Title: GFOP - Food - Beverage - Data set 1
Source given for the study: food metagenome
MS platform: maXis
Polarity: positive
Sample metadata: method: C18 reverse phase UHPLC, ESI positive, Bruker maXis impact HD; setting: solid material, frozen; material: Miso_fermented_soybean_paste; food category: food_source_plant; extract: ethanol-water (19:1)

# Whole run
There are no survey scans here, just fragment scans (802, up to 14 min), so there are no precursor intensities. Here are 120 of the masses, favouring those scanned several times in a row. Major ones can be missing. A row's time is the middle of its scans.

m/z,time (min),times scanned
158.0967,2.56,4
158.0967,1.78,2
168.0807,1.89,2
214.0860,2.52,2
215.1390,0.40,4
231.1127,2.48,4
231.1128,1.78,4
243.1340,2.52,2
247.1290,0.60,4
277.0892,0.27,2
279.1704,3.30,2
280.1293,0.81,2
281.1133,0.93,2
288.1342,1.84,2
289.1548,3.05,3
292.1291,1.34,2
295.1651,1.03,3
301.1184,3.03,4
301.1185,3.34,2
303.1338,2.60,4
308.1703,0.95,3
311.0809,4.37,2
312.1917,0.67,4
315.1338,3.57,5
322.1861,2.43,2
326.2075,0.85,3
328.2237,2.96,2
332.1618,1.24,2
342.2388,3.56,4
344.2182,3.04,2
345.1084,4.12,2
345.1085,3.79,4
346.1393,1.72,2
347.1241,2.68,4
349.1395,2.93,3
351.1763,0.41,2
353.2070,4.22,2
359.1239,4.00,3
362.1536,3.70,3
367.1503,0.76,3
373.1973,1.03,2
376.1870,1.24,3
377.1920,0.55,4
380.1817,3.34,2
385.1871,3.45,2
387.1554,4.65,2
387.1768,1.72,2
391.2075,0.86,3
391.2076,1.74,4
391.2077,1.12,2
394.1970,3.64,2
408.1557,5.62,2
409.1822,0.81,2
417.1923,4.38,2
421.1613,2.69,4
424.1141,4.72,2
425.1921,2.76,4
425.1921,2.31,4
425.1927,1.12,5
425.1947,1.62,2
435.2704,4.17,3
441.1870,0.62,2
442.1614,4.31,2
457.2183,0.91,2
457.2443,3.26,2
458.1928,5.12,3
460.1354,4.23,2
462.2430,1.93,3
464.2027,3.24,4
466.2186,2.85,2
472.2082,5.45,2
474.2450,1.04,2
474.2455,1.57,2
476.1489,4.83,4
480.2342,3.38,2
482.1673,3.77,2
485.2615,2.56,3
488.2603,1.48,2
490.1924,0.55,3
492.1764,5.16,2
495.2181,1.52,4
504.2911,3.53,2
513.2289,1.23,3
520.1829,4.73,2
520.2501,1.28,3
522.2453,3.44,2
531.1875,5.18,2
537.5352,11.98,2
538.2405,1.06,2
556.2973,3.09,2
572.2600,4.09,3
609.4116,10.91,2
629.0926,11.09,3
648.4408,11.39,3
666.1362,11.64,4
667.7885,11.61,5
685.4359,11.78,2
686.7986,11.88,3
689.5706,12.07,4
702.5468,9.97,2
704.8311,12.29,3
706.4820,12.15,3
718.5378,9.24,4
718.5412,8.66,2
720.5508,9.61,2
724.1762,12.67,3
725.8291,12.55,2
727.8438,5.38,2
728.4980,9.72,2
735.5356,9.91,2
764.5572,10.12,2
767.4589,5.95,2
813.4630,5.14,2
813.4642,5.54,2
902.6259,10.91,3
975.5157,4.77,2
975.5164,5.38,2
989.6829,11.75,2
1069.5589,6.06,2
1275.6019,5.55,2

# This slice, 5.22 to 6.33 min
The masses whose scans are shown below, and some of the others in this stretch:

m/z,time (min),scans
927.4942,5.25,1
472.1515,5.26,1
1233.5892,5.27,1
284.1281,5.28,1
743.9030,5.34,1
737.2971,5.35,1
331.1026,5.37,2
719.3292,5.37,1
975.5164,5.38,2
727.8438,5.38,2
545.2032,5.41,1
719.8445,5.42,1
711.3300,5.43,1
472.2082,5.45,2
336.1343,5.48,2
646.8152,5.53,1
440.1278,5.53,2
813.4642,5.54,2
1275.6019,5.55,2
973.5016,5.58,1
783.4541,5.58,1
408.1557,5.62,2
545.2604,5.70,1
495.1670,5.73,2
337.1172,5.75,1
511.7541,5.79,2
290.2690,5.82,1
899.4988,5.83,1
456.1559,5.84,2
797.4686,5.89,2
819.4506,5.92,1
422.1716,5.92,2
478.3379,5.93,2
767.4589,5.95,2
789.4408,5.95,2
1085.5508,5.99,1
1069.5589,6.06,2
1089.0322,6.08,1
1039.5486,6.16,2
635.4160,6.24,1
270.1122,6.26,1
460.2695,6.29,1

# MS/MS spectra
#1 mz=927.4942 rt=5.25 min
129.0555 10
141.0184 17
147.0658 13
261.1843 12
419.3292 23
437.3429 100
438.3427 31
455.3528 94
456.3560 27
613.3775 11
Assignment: Likely formula C47H74O18 ([M+H]+, ion C47H75O18+). Likely class: Prenol lipids.
Peaks: m/z 129.0555 C6H9O3+ | m/z 141.0184 C6H5O4+ | m/z 147.0658 C6H11O4+ | m/z 261.1843 C17H25O2+ | m/z 437.3429 C30H45O2+ | m/z 455.3528 C30H47O3+ | m/z 613.3775 C29H57O13+

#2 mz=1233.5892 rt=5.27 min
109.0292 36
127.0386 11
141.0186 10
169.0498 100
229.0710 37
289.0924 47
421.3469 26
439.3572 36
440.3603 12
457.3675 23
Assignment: Composition C59H93O27+; not identified further. Likely class: Organooxygen compounds.
Peaks: m/z 109.0292 C6H5O2+ | m/z 127.0386 C6H7O3+ | m/z 141.0186 C6H5O4+ | m/z 169.0498 C8H9O4+ | m/z 229.0710 C10H13O6+ | m/z 289.0924 C12H17O8+ | m/z 421.3469 C30H45O+ | m/z 439.3572 C30H47O2+ | m/z 457.3675 C30H49O3+

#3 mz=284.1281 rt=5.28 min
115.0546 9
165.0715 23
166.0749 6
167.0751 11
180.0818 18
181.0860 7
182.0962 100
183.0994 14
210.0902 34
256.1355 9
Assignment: Best ion formula, uncertain: C17H18NO3+. Another ion of the same compound would help confirm this.
Peaks: m/z 115.0546 C9H7+ | m/z 180.0818 C13H10N+ | m/z 182.0962 C13H12N+

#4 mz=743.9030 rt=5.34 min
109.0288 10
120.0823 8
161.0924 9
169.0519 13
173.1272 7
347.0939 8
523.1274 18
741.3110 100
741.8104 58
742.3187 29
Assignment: By mass alone: 161.0924 C6H13N2O3+, 109.0288 C6H5O2+. Formula: undetermined. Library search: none.

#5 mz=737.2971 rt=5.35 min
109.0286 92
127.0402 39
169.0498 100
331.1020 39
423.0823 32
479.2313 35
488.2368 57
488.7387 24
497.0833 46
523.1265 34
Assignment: By mass alone: 109.0286 C6H5O2+. Formula: undetermined. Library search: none.

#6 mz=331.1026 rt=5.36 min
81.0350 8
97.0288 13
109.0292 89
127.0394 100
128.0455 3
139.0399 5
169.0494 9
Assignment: Composition C14H19O9+; not identified further. Likely class: Carboxylic acids and derivatives.
Peaks: m/z 97.0288 C5H5O2+ | m/z 109.0292 C6H5O2+ | m/z 127.0394 C6H7O3+ | m/z 139.0399 C7H7O3+ | m/z 169.0494 C8H9O4+
Chance of each structure for C14H20O10 [M+H-H2O]+: CC(=O)OCC1OC(O)C(OC(C)=O)C(OC(C)=O)C1OC(C)=O 0.18 | not listed 0.82

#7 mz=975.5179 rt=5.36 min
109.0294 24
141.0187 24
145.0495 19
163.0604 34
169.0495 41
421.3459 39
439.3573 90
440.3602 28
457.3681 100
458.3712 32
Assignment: Likely formula C48H78O20 ([M+H]+, ion C48H79O20+).
Peaks: m/z 109.0294 C6H5O2+ | m/z 141.0187 C6H5O4+ | m/z 145.0495 C6H9O4+ | m/z 163.0604 C6H11O5+ | m/z 169.0495 C8H9O4+ | m/z 421.3459 C30H45O+ | m/z 439.3573 C30H47O2+ | m/z 457.3681 C30H49O3+

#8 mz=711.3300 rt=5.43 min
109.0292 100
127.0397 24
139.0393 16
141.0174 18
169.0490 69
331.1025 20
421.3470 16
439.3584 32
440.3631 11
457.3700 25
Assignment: By mass alone: 139.0393 C7H7O3+, 127.0397 C6H7O3+, 109.0292 C6H5O2+. Formula: undetermined. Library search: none.

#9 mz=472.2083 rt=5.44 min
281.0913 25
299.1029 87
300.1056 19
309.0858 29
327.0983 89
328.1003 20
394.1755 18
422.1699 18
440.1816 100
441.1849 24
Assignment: Likely formula C24H29N3O7 ([M+H]+, ion C24H30N3O7+).
Peaks: m/z 281.0913 C16H13N2O3+ | m/z 299.1029 C16H15N2O4+ | m/z 309.0858 C14H15NO7+• | m/z 327.0983 C17H15N2O5+ | m/z 394.1755 C22H24N3O4+ | m/z 422.1699 C23H24N3O5+ | m/z 440.1816 C23H26N3O6+

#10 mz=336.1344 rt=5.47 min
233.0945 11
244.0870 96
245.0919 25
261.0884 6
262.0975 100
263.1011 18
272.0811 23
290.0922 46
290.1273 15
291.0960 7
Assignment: Likely formula C19H17N3O3 ([M+H]+, ion C19H18N3O3+).
Peaks: m/z 233.0945 C15H11N3+• | m/z 244.0870 C16H10N3+ | m/z 262.0975 C16H12N3O+ | m/z 272.0811 C17H10N3O+ | m/z 290.0922 C17H12N3O2+

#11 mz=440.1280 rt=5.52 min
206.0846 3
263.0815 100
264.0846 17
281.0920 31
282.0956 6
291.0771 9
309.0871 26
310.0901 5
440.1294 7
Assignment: Likely formula C22H21N3O5S ([M+H]+, ion C22H22N3O5S+).
Peaks: m/z 263.0815 C16H11N2O2+ | m/z 281.0920 C16H13N2O3+ | m/z 291.0771 C17H11N2O3+ | m/z 309.0871 C17H13N2O4+ | m/z 440.1294 C22H22N3O5S+ (precursor)
Chance of each structure for C22H21N3O5S [M+H]+: CSCCC(NC(=O)c1cc2c([nH]c3ccccc32)c(-c2ccc(CO)o2)n1)C(=O)O (in silico) 0.22 | not listed 0.78

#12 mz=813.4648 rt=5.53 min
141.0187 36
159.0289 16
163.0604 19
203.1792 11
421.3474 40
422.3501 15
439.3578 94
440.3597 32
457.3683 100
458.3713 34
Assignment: Tentatively Kudzusaponin SA1, CC1(C)CC2C3=CCC4C5(C)CCC(OC6OC(C(=O)O)C(O)C(O)C6OC6OC(CO)C(O)C(O)C6O)C(C)(CO)C5CCC4(C)C3(C)CCC2(C)C(O)C1O or a related isomer (C42H68O15, [M+H]+).
Peaks: m/z 141.0187 C6H5O4+ | m/z 159.0289 C6H7O5+ | m/z 163.0604 C6H11O5+ | m/z 203.1792 C15H23+ | m/z 421.3474 C30H45O+ | m/z 439.3578 C30H47O2+ | m/z 457.3683 C30H49O3+
Chance of each structure for C42H68O15 [M+H]+: Kudzusaponin SA1, CC1(C)CC2C3=CCC4C5(C)CCC(OC6OC(C(=O)O)C(O)C(O)C6OC6OC(CO)C(O)C(O)C6O)C(C)(CO)C5CCC4(C)C3(C)CCC2(C)C(O)C1O 0.35 | CC1(CO)CCC2(CO)C(O)CC3(C)C(=CCC4C5(C)CCC(OC6OC(C(=O)O)C(O)C(OC7OC(CO)C(O)C(O)C7O)C6O)C(C)(C)C5CCC43C)C2C1 0.04 | CC1(CO)CC(O)C2(C)CCC3(C)C(=CCC4C5(C)CCC(OC6OC(C(=O)O)C(O)C(O)C6OC6OC(CO)C(O)C(O)C6O)C(C)(CO)C5CCC43C)C2C1 0.04 | not listed 0.57

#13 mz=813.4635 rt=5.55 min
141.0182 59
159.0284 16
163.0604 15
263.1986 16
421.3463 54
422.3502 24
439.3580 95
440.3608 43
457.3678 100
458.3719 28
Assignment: Tentatively Kudzusaponin SA1, CC1(C)CC2C3=CCC4C5(C)CCC(OC6OC(C(=O)O)C(O)C(O)C6OC6OC(CO)C(O)C(O)C6O)C(C)(CO)C5CCC4(C)C3(C)CCC2(C)C(O)C1O or a related isomer (C42H68O15, [M+H]+).
Peaks: m/z 141.0182 C6H5O4+ | m/z 159.0284 C6H7O5+ | m/z 163.0604 C6H11O5+ | m/z 421.3463 C30H45O+ | m/z 439.3580 C30H47O2+ | m/z 457.3678 C30H49O3+
Chance of each structure for C42H68O15 [M+H]+: Kudzusaponin SA1, CC1(C)CC2C3=CCC4C5(C)CCC(OC6OC(C(=O)O)C(O)C(O)C6OC6OC(CO)C(O)C(O)C6O)C(C)(CO)C5CCC4(C)C3(C)CCC2(C)C(O)C1O 0.35 | CC1(CO)CCC2(CO)C(O)CC3(C)C(=CCC4C5(C)CCC(OC6OC(C(=O)O)C(O)C(OC7OC(CO)C(O)C(O)C7O)C6O)C(C)(C)C5CCC43C)C2C1 0.04 | CC1(CO)CC(O)C2(C)CCC3(C)C(=CCC4C5(C)CCC(OC6OC(C(=O)O)C(O)C(O)C6OC6OC(CO)C(O)C(O)C6O)C(C)(CO)C5CCC43C)C2C1 0.04 | not listed 0.57

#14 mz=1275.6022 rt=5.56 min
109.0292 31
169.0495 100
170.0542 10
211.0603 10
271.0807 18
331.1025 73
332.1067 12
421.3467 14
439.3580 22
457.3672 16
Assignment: Likely Soyasaponin Af, CC(=O)OCC1OC(OC2C(O)COC(OC3C(O)C(C)(C)CC4C5=CCC6C7(C)CCC(OC8OC(C(=O)O)C(O)C(O)C8OC8OC(CO)C(O)C(O)C8O)C(C)(CO)C7CCC6(C)C5(C)CCC43C)C2O)C(OC(C)=O)C(OC(C)=O)C1OC(C)=O or a close isomer (C61H94O28, [M+H]+). Likely class: Organooxygen compounds.
Peaks: m/z 109.0292 C6H5O2+ | m/z 169.0495 C8H9O4+ | m/z 211.0603 C10H11O5+ | m/z 271.0807 C12H15O7+ | m/z 331.1025 C14H19O9+ | m/z 421.3467 C30H45O+ | m/z 439.3580 C30H47O2+ | m/z 457.3672 C30H49O3+

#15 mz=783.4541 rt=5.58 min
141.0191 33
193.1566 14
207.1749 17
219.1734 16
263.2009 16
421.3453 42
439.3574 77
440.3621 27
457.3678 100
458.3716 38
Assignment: Likely formula C41H66O14 ([M+H]+, ion C41H67O14+).
Peaks: m/z 141.0191 C6H5O4+ | m/z 207.1749 C14H23O+ | m/z 263.2009 C17H27O2+ | m/z 421.3453 C30H45O+ | m/z 439.3574 C30H47O2+ | m/z 457.3678 C30H49O3+

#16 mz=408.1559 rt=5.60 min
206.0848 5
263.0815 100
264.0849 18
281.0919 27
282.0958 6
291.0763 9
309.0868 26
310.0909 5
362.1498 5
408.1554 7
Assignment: Likely formula C22H21N3O5 ([M+H]+, ion C22H22N3O5+).
Peaks: m/z 263.0815 C16H11N2O2+ | m/z 281.0919 C16H13N2O3+ | m/z 291.0763 C17H11N2O3+ | m/z 309.0868 C17H13N2O4+ | m/z 362.1498 C21H20N3O3+ | m/z 408.1554 C22H22N3O5+ (precursor)
Chance of each structure for C22H21N3O5 [M+H]+: CC(C)C(NC(=O)c1cc2c([nH]c3ccccc32)c(-c2ccc(CO)o2)n1)C(=O)O (in silico) 0.23 | not listed 0.77

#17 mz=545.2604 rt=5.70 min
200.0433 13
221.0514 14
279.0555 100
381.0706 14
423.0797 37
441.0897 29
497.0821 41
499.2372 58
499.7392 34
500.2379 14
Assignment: Formula: undetermined. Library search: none.

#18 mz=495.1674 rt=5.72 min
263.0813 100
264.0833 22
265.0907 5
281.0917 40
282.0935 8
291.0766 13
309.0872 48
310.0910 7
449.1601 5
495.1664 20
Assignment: Likely formula C28H22N4O5 ([M+H]+, ion C28H23N4O5+).
Peaks: m/z 263.0813 C16H11N2O2+ | m/z 281.0917 C16H13N2O3+ | m/z 291.0766 C17H11N2O3+ | m/z 309.0872 C17H13N2O4+ | m/z 449.1601 C27H21N4O3+ | m/z 495.1664 C28H23N4O5+ (precursor)
Chance of each structure for C28H22N4O5 [M+H]+: O=C(NC(Cc1c[nH]c2ccccc12)C(=O)O)c1cc2c([nH]c3ccccc32)c(-c2ccc(CO)o2)n1 (in silico) 0.19 | not listed 0.81

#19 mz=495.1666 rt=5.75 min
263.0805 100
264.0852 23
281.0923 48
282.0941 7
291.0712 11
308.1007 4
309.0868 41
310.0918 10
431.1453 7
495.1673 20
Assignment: Likely formula C28H22N4O5 ([M+H]+, ion C28H23N4O5+).

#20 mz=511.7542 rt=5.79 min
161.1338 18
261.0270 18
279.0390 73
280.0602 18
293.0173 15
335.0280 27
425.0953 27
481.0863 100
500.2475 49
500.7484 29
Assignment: Formula: undetermined. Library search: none.

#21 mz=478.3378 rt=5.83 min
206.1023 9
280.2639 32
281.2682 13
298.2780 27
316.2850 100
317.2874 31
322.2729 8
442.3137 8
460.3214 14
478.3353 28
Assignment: Mass differences fit C6H10O5 to 316.2850. Formula: undetermined. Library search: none.

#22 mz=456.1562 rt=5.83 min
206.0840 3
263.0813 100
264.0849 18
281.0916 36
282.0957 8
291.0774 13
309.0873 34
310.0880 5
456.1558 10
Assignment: Likely formula C26H21N3O5 ([M+H]+, ion C26H22N3O5+).
Peaks: m/z 263.0813 C16H11N2O2+ | m/z 281.0916 C16H13N2O3+ | m/z 291.0774 C17H11N2O3+ | m/z 309.0873 C17H13N2O4+ | m/z 456.1558 C26H22N3O5+ (precursor)
Chance of each structure for C26H21N3O5 [M+H]+: O=C(NC(Cc1ccccc1)C(=O)O)c1cc2c([nH]c3ccccc32)c(-c2ccc(CO)o2)n1 (in silico) 0.21 | not listed 0.79

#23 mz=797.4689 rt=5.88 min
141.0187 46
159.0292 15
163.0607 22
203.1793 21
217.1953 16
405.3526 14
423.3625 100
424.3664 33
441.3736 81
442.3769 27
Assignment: Tentatively Soyasaponin III, CC1(C)CC(O)C2(C)CCC3(C)C(=CCC4C5(C)CCC(OC6OC(C(=O)O)C(O)C(O)C6OC6OC(CO)C(O)C(O)C6O)C(C)(CO)C5CCC43C)C2C1 or a related isomer (C42H68O14, [M+H]+). Likely class: Prenol lipids.
Peaks: m/z 141.0187 C6H5O4+ | m/z 159.0292 C6H7O5+ | m/z 163.0607 C6H11O5+ | m/z 203.1793 C15H23+ | m/z 217.1953 C16H25+ | m/z 405.3526 C30H45+ | m/z 423.3625 C30H47O+ | m/z 441.3736 C30H49O2+

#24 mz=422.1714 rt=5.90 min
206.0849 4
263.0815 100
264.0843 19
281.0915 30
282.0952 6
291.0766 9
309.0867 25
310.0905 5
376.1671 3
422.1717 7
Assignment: Level 3: related to the [M+H]+ ion of a known compound, CC(C)CC(NC(=O)c1cc(-c2ccccn2)nc2ccccc12)C(=O)O, with +C2H2O2 (+58.0055 Da). So [M+H]+ of C23H23N3O5. The formula is firmer than the structure.
Peaks: m/z 263.0815 C16H11N2O2+ | m/z 281.0915 C16H13N2O3+ | m/z 291.0766 C17H11N2O3+ | m/z 309.0867 C17H13N2O4+ | m/z 376.1671 C22H22N3O3+ | m/z 422.1717 C23H24N3O5+ (precursor)

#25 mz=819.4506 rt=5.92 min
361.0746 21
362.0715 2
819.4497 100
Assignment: Elutes with scan 23, and the two masses fit one molecule, C42H68O14, as [M+H]+ there and [M+Na]+ here. That would make the ion C42H68NaO14+.
Peaks: m/z 361.0746 C12H18NaO11+ | m/z 819.4497 C42H68NaO14+ (precursor)
Chance of each structure for C42H68O14 [M+Na]+: Soyasaponin III, CC1(C)CC(O)C2(C)CCC3(C)C(=CCC4C5(C)CCC(OC6OC(C(=O)O)C(O)C(O)C6OC6OC(CO)C(O)C(O)C6O)C(C)(CO)C5CCC43C)C2C1 0.44 | CC1(C)CC2C3=CCC4C5(C)CCC(OC6OC(C(=O)O)C(O)C(O)C6OC6OC(CO)C(O)C(O)C6O)C(C)(CO)C5CCC4(C)C3(C)CCC2(C)CC1O 0.06 | CC1(C)CCC2(C(=O)O)CCC3(C)C(CCC4C5(C)CCCC(C)(OC6OC(C(=O)O)C(O)C(O)C6OC6OC(CO)C(O)C(O)C6O)C5CCC43C)C2(C)C1 0.05 | not listed 0.45

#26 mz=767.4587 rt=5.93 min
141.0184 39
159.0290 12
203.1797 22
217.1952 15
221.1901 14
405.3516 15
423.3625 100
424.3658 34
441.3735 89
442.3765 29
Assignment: Likely Soyasaponin IV, CC1(C)CC(O)C2(C)CCC3(C)C(=CCC4C5(C)CCC(OC6OC(C(=O)O)C(O)C(O)C6OC6OCC(O)C(O)C6O)C(C)(CO)C5CCC43C)C2C1 or a close isomer (C41H66O13, [M+H]+).
Peaks: m/z 141.0184 C6H5O4+ | m/z 159.0290 C6H7O5+ | m/z 203.1797 C15H23+ | m/z 217.1952 C16H25+ | m/z 221.1901 C15H25O+ | m/z 405.3516 C30H45+ | m/z 423.3625 C30H47O+ | m/z 441.3735 C30H49O2+
Chance of each structure for C41H66O13 [M+H]+: Soyasaponin IV, CC1(C)CC(O)C2(C)CCC3(C)C(=CCC4C5(C)CCC(OC6OC(C(=O)O)C(O)C(O)C6OC6OCC(O)C(O)C6O)C(C)(CO)C5CCC43C)C2C1 0.31 | CC1(C)CC(O)C2(C)CCC3(C)C(=CCC4C5(C)CCC(OC6OC(C(=O)O)C(O)C(O)C6OC6OC(CO)C(O)C6O)C(C)(CO)C5CCC43C)C2C1 0.05 | not listed 0.64

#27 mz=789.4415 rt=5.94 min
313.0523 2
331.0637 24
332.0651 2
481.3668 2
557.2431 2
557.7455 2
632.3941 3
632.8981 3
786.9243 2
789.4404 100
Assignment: Elutes with scan 26, and the two masses fit one molecule, C41H66O13, as [M+H]+ there and [M+Na]+ here. Likely Soyasaponin IV, CC1(C)CC(O)C2(C)CCC3(C)C(=CCC4C5(C)CCC(OC6OC(C(=O)O)C(O)C(O)C6OC6OCC(O)C(O)C6O)C(C)(CO)C5CCC43C)C2C1 or a close isomer (C41H66O13, [M+Na]+).
Peaks: m/z 313.0523 C11H14NaO9+ | m/z 331.0637 C11H16NaO10+ | m/z 632.3941 C36H56O9+•
Chance of each structure for C41H66O13 [M+Na]+: Soyasaponin IV, CC1(C)CC(O)C2(C)CCC3(C)C(=CCC4C5(C)CCC(OC6OC(C(=O)O)C(O)C(O)C6OC6OCC(O)C(O)C6O)C(C)(CO)C5CCC43C)C2C1 0.32 | CC1(C)CC(O)C2(C)CCC3(C)C(=CCC4C5(C)CCC(OC6OC(C(=O)O)C(O)C(O)C6OC6OC(CO)C(O)C6O)C(C)(CO)C5CCC43C)C2C1 0.04 | not listed 0.64

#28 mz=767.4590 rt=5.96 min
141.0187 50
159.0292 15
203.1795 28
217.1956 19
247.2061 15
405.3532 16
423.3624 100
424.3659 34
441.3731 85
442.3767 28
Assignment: Likely Soyasaponin IV, CC1(C)CC(O)C2(C)CCC3(C)C(=CCC4C5(C)CCC(OC6OC(C(=O)O)C(O)C(O)C6OC6OCC(O)C(O)C6O)C(C)(CO)C5CCC43C)C2C1 or a close isomer (C41H66O13, [M+H]+).
Peaks: m/z 141.0187 C6H5O4+ | m/z 159.0292 C6H7O5+ | m/z 203.1795 C15H23+ | m/z 217.1956 C16H25+ | m/z 247.2061 C17H27O+ | m/z 405.3532 C30H45+ | m/z 423.3624 C30H47O+ | m/z 441.3731 C30H49O2+
Chance of each structure for C41H66O13 [M+H]+: Soyasaponin IV, CC1(C)CC(O)C2(C)CCC3(C)C(=CCC4C5(C)CCC(OC6OC(C(=O)O)C(O)C(O)C6OC6OCC(O)C(O)C6O)C(C)(CO)C5CCC43C)C2C1 0.31 | CC1(C)CC(O)C2(C)CCC3(C)C(=CCC4C5(C)CCC(OC6OC(C(=O)O)C(O)C(O)C6OC6OC(CO)C(O)C6O)C(C)(CO)C5CCC43C)C2C1 0.05 | not listed 0.64

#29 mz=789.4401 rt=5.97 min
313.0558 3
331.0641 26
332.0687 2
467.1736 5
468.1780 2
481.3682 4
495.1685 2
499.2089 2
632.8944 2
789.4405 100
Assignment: Appears at about the same time as scan 26, and together they fit one molecule, C41H66O13, as [M+H]+ there and [M+Na]+ here. Likely Soyasaponin IV, CC1(C)CC(O)C2(C)CCC3(C)C(=CCC4C5(C)CCC(OC6OC(C(=O)O)C(O)C(O)C6OC6OCC(O)C(O)C6O)C(C)(CO)C5CCC43C)C2C1 or a close isomer (C41H66O13, [M+Na]+).
Peaks: m/z 313.0558 C13H13O9+ | m/z 331.0641 C11H16NaO10+ | m/z 467.1736 C17H32NaO13+ | m/z 789.4405 C41H66NaO13+ (precursor)
Chance of each structure for C41H66O13 [M+Na]+: Soyasaponin IV, CC1(C)CC(O)C2(C)CCC3(C)C(=CCC4C5(C)CCC(OC6OC(C(=O)O)C(O)C(O)C6OC6OCC(O)C(O)C6O)C(C)(CO)C5CCC43C)C2C1 0.22 | not listed 0.78

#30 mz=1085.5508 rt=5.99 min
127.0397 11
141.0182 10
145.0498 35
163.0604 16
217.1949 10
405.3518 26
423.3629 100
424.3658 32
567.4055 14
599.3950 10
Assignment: Likely CC1=C(O)C(=O)CC(OC2CC(C)(C)CC3C4=CCC5C6(C)CCC(OC7OC(C(=O)O)C(O)C(O)C7OC7OC(CO)C(O)C(O)C7OC7OC(CO)C(O)C(O)C7O)C(C)(CO)C6CCC5(C)C4(C)CCC23C)O1 or a close isomer (C54H84O22, [M+H]+). Likely class: Prenol lipids.
Peaks: m/z 127.0397 C6H7O3+ | m/z 141.0182 C6H5O4+ | m/z 145.0498 C6H9O4+ | m/z 163.0604 C6H11O5+ | m/z 217.1949 C16H25+ | m/z 405.3518 C30H45+ | m/z 423.3629 C30H47O+ | m/z 599.3950 C36H55O7+

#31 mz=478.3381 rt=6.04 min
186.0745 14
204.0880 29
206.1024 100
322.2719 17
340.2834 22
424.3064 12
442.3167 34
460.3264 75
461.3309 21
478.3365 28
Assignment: Likely formula C24H47NO8 ([M+H]+, ion C24H48NO8+). This scan alone may not settle the call.
Peaks: m/z 206.1024 C8H16NO5+ | m/z 424.3064 C24H42NO5+ | m/z 442.3167 C24H44NO6+ | m/z 460.3264 C24H46NO7+ | m/z 478.3365 C24H48NO8+ (precursor)

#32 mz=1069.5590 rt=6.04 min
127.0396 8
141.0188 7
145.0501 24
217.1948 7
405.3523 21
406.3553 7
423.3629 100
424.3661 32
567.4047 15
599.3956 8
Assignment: Likely Soyasaponin bg, CC1=C(O)C(=O)CC(OC2CC(C)(C)CC3C4=CCC5C6(C)CCC(OC7OC(C(=O)O)C(O)C(O)C7OC7OC(CO)C(O)C(O)C7OC7OC(C)C(O)C(O)C7O)C(C)(CO)C6CCC5(C)C4(C)CCC23C)O1 or a close isomer (C54H84O21, [M+H]+).
Peaks: m/z 127.0396 C6H7O3+ | m/z 141.0188 C6H5O4+ | m/z 145.0501 C6H9O4+ | m/z 217.1948 C16H25+ | m/z 405.3523 C30H45+ | m/z 423.3629 C30H47O+ | m/z 599.3956 C36H55O7+

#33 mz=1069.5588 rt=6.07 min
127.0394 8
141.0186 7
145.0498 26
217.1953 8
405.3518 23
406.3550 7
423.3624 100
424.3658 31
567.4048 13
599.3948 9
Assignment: Likely Soyasaponin bg, CC1=C(O)C(=O)CC(OC2CC(C)(C)CC3C4=CCC5C6(C)CCC(OC7OC(C(=O)O)C(O)C(O)C7OC7OC(CO)C(O)C(O)C7OC7OC(C)C(O)C(O)C7O)C(C)(CO)C6CCC5(C)C4(C)CCC23C)O1 or a close isomer (C54H84O21, [M+H]+).
Peaks: m/z 127.0394 C6H7O3+ | m/z 141.0186 C6H5O4+ | m/z 145.0498 C6H9O4+ | m/z 217.1953 C16H25+ | m/z 405.3518 C30H45+ | m/z 423.3624 C30H47O+ | m/z 599.3948 C36H55O7+

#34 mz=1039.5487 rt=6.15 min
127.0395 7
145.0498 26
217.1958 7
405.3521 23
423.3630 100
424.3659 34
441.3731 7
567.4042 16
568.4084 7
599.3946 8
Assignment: Likely 3-Rha(1-2)Ara(1-2)GluA-22-DDMP Soyasaponenol B (NMR), CC1=C(O)C(=O)CC(OC2CC(C)(C)CC3C4=CCC5C6(C)CCC(OC7OC(C(=O)O)C(O)C(O)C7OC7OCC(O)C(O)C7OC7OC(C)C(O)C(O)C7O)C(C)(CO)C6CCC5(C)C4(C)CCC23C)O1 or a close isomer (C53H82O20, [M+H]+). Likely class: Organooxygen compounds.
Peaks: m/z 127.0395 C6H7O3+ | m/z 145.0498 C6H9O4+ | m/z 217.1958 C16H25+ | m/z 405.3521 C30H45+ | m/z 423.3630 C30H47O+ | m/z 441.3731 C30H49O2+ | m/z 599.3946 C36H55O7+

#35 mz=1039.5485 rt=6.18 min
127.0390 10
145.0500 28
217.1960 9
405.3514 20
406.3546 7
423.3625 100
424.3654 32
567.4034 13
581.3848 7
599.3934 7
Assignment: Likely 3-Rha(1-2)Ara(1-2)GluA-22-DDMP Soyasaponenol B (NMR), CC1=C(O)C(=O)CC(OC2CC(C)(C)CC3C4=CCC5C6(C)CCC(OC7OC(C(=O)O)C(O)C(O)C7OC7OCC(O)C(O)C7OC7OC(C)C(O)C(O)C7O)C(C)(CO)C6CCC5(C)C4(C)CCC23C)O1 or a close isomer (C53H82O20, [M+H]+). Likely class: Organooxygen compounds.
Peaks: m/z 127.0390 C6H7O3+ | m/z 145.0500 C6H9O4+ | m/z 217.1960 C16H25+ | m/z 405.3514 C30H45+ | m/z 423.3625 C30H47O+ | m/z 581.3848 C36H53O6+ | m/z 599.3934 C36H55O7+

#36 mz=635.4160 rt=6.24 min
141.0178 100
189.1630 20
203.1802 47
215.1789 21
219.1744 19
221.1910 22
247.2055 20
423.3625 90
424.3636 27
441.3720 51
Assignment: Likely formula C36H58O9 ([M+H]+, ion C36H59O9+).
Peaks: m/z 141.0178 C6H5O4+ | m/z 203.1802 C15H23+ | m/z 215.1789 C16H23+ | m/z 219.1744 C15H23O+ | m/z 221.1910 C15H25O+ | m/z 247.2055 C17H27O+ | m/z 423.3625 C30H47O+ | m/z 441.3720 C30H49O2+
Chance of each structure for C36H58O9 [M+H]+: soyasapogenol B 3-O-beta-glucuronide, CC1(C)CC(O)C2(C)CCC3(C)C(=CCC4C5(C)CCC(OC6OC(C(=O)O)C(O)C(O)C6O)C(C)(CO)C5CCC43C)C2C1 0.17 | not listed 0.83

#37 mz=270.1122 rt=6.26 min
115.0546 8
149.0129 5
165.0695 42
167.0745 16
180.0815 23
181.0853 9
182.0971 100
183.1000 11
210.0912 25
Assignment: Likely formula C16H15NO3 ([M+H]+, ion C16H16NO3+).
Peaks: m/z 115.0546 C9H7+ | m/z 165.0695 C13H9+ | m/z 180.0815 C13H10N+ | m/z 182.0971 C13H12N+ | m/z 210.0912 C14H12NO+

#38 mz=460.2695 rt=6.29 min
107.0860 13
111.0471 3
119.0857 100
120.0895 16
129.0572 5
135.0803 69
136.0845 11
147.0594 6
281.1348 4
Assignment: By mass alone: 119.0857 C9H11+, 107.0860 C8H11+. Formula: undetermined. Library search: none.

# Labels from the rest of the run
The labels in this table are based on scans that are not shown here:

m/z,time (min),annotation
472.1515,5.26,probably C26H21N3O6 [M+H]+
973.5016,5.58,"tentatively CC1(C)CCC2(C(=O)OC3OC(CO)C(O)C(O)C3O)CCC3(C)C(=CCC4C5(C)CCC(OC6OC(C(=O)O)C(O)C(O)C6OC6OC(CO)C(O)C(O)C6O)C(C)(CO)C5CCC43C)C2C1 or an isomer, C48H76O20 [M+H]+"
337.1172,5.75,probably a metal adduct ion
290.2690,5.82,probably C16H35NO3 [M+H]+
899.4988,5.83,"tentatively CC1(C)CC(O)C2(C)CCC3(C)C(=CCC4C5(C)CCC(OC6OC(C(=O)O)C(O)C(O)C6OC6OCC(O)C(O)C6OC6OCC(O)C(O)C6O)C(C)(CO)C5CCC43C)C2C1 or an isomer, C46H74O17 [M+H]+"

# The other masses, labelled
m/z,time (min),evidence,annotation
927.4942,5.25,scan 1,probably C47H74O18 [M+H]+
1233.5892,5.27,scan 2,C59H93O27+
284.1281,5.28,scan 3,tentatively C17H18NO3+
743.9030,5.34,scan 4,unknown
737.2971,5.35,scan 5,unknown
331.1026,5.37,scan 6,C14H19O9+
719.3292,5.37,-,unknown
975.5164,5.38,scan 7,probably C48H78O20 [M+H]+
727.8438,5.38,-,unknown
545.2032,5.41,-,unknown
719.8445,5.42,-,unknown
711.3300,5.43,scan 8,unknown
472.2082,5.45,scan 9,probably C24H29N3O7 [M+H]+
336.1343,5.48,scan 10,probably C19H17N3O3 [M+H]+
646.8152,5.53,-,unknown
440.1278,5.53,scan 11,probably C22H21N3O5S [M+H]+
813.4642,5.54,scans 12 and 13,"tentatively Kudzusaponin SA1 or an isomer, C42H68O15 [M+H]+"
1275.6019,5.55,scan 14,"likely Soyasaponin Af or an isomer, C61H94O28 [M+H]+"
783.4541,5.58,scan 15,probably C41H66O14 [M+H]+
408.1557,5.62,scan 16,probably C22H21N3O5 [M+H]+
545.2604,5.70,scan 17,unknown
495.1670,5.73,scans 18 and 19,probably C28H22N4O5 [M+H]+
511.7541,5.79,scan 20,unknown
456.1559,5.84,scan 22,probably C26H21N3O5 [M+H]+
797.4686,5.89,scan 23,"tentatively Soyasaponin III or an isomer, C42H68O14 [M+H]+"
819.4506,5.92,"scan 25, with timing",probably [M+Na]+ of the molecule that gives 797.4686 (tentatively Soyasaponin III or an isomer)
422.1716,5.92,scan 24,probably C23H23N3O5 [M+H]+
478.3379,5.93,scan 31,probably C24H47NO8 [M+H]+
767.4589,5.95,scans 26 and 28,"likely Soyasaponin IV or an isomer, C41H66O13 [M+H]+"
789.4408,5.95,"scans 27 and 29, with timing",probably [M+Na]+ of the molecule that gives 767.4589 (likely Soyasaponin IV or an isomer)
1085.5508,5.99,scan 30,"likely CC1=C(O)C(=O)CC(OC2CC(C)(C)CC3C4=CCC5C6(C)CCC(OC7OC(C(=O)O)C(O)C(O)C7OC7OC(CO)C(O)C(O)C7OC7OC(CO)C(O)C(O)C7O)C(C)(CO)C6CCC5(C)C4(C)CCC23C)O1 or an isomer, C54H84O22 [M+H]+"
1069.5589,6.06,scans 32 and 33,"likely Soyasaponin bg or an isomer, C54H84O21 [M+H]+"
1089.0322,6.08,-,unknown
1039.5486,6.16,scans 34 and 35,"likely 3-Rha(1-2)Ara(1-2)GluA-22-DDMP Soyasaponenol B (NMR) or an isomer, C53H82O20 [M+H]+"
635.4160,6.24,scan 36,probably C36H58O9 [M+H]+
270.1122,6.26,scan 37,probably C16H15NO3 [M+H]+
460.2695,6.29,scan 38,unknown

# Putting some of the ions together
- At 5.89 min, 2 masses probably come from one molecule, tentatively Soyasaponin III or an isomer (C42H68O14): 797.4686 [M+H]+ and 819.4506 [M+Na]+.
- At 5.95 min, 2 masses probably come from one molecule, likely Soyasaponin IV or an isomer (C41H66O13): 767.4589 [M+H]+ and 789.4408 [M+Na]+.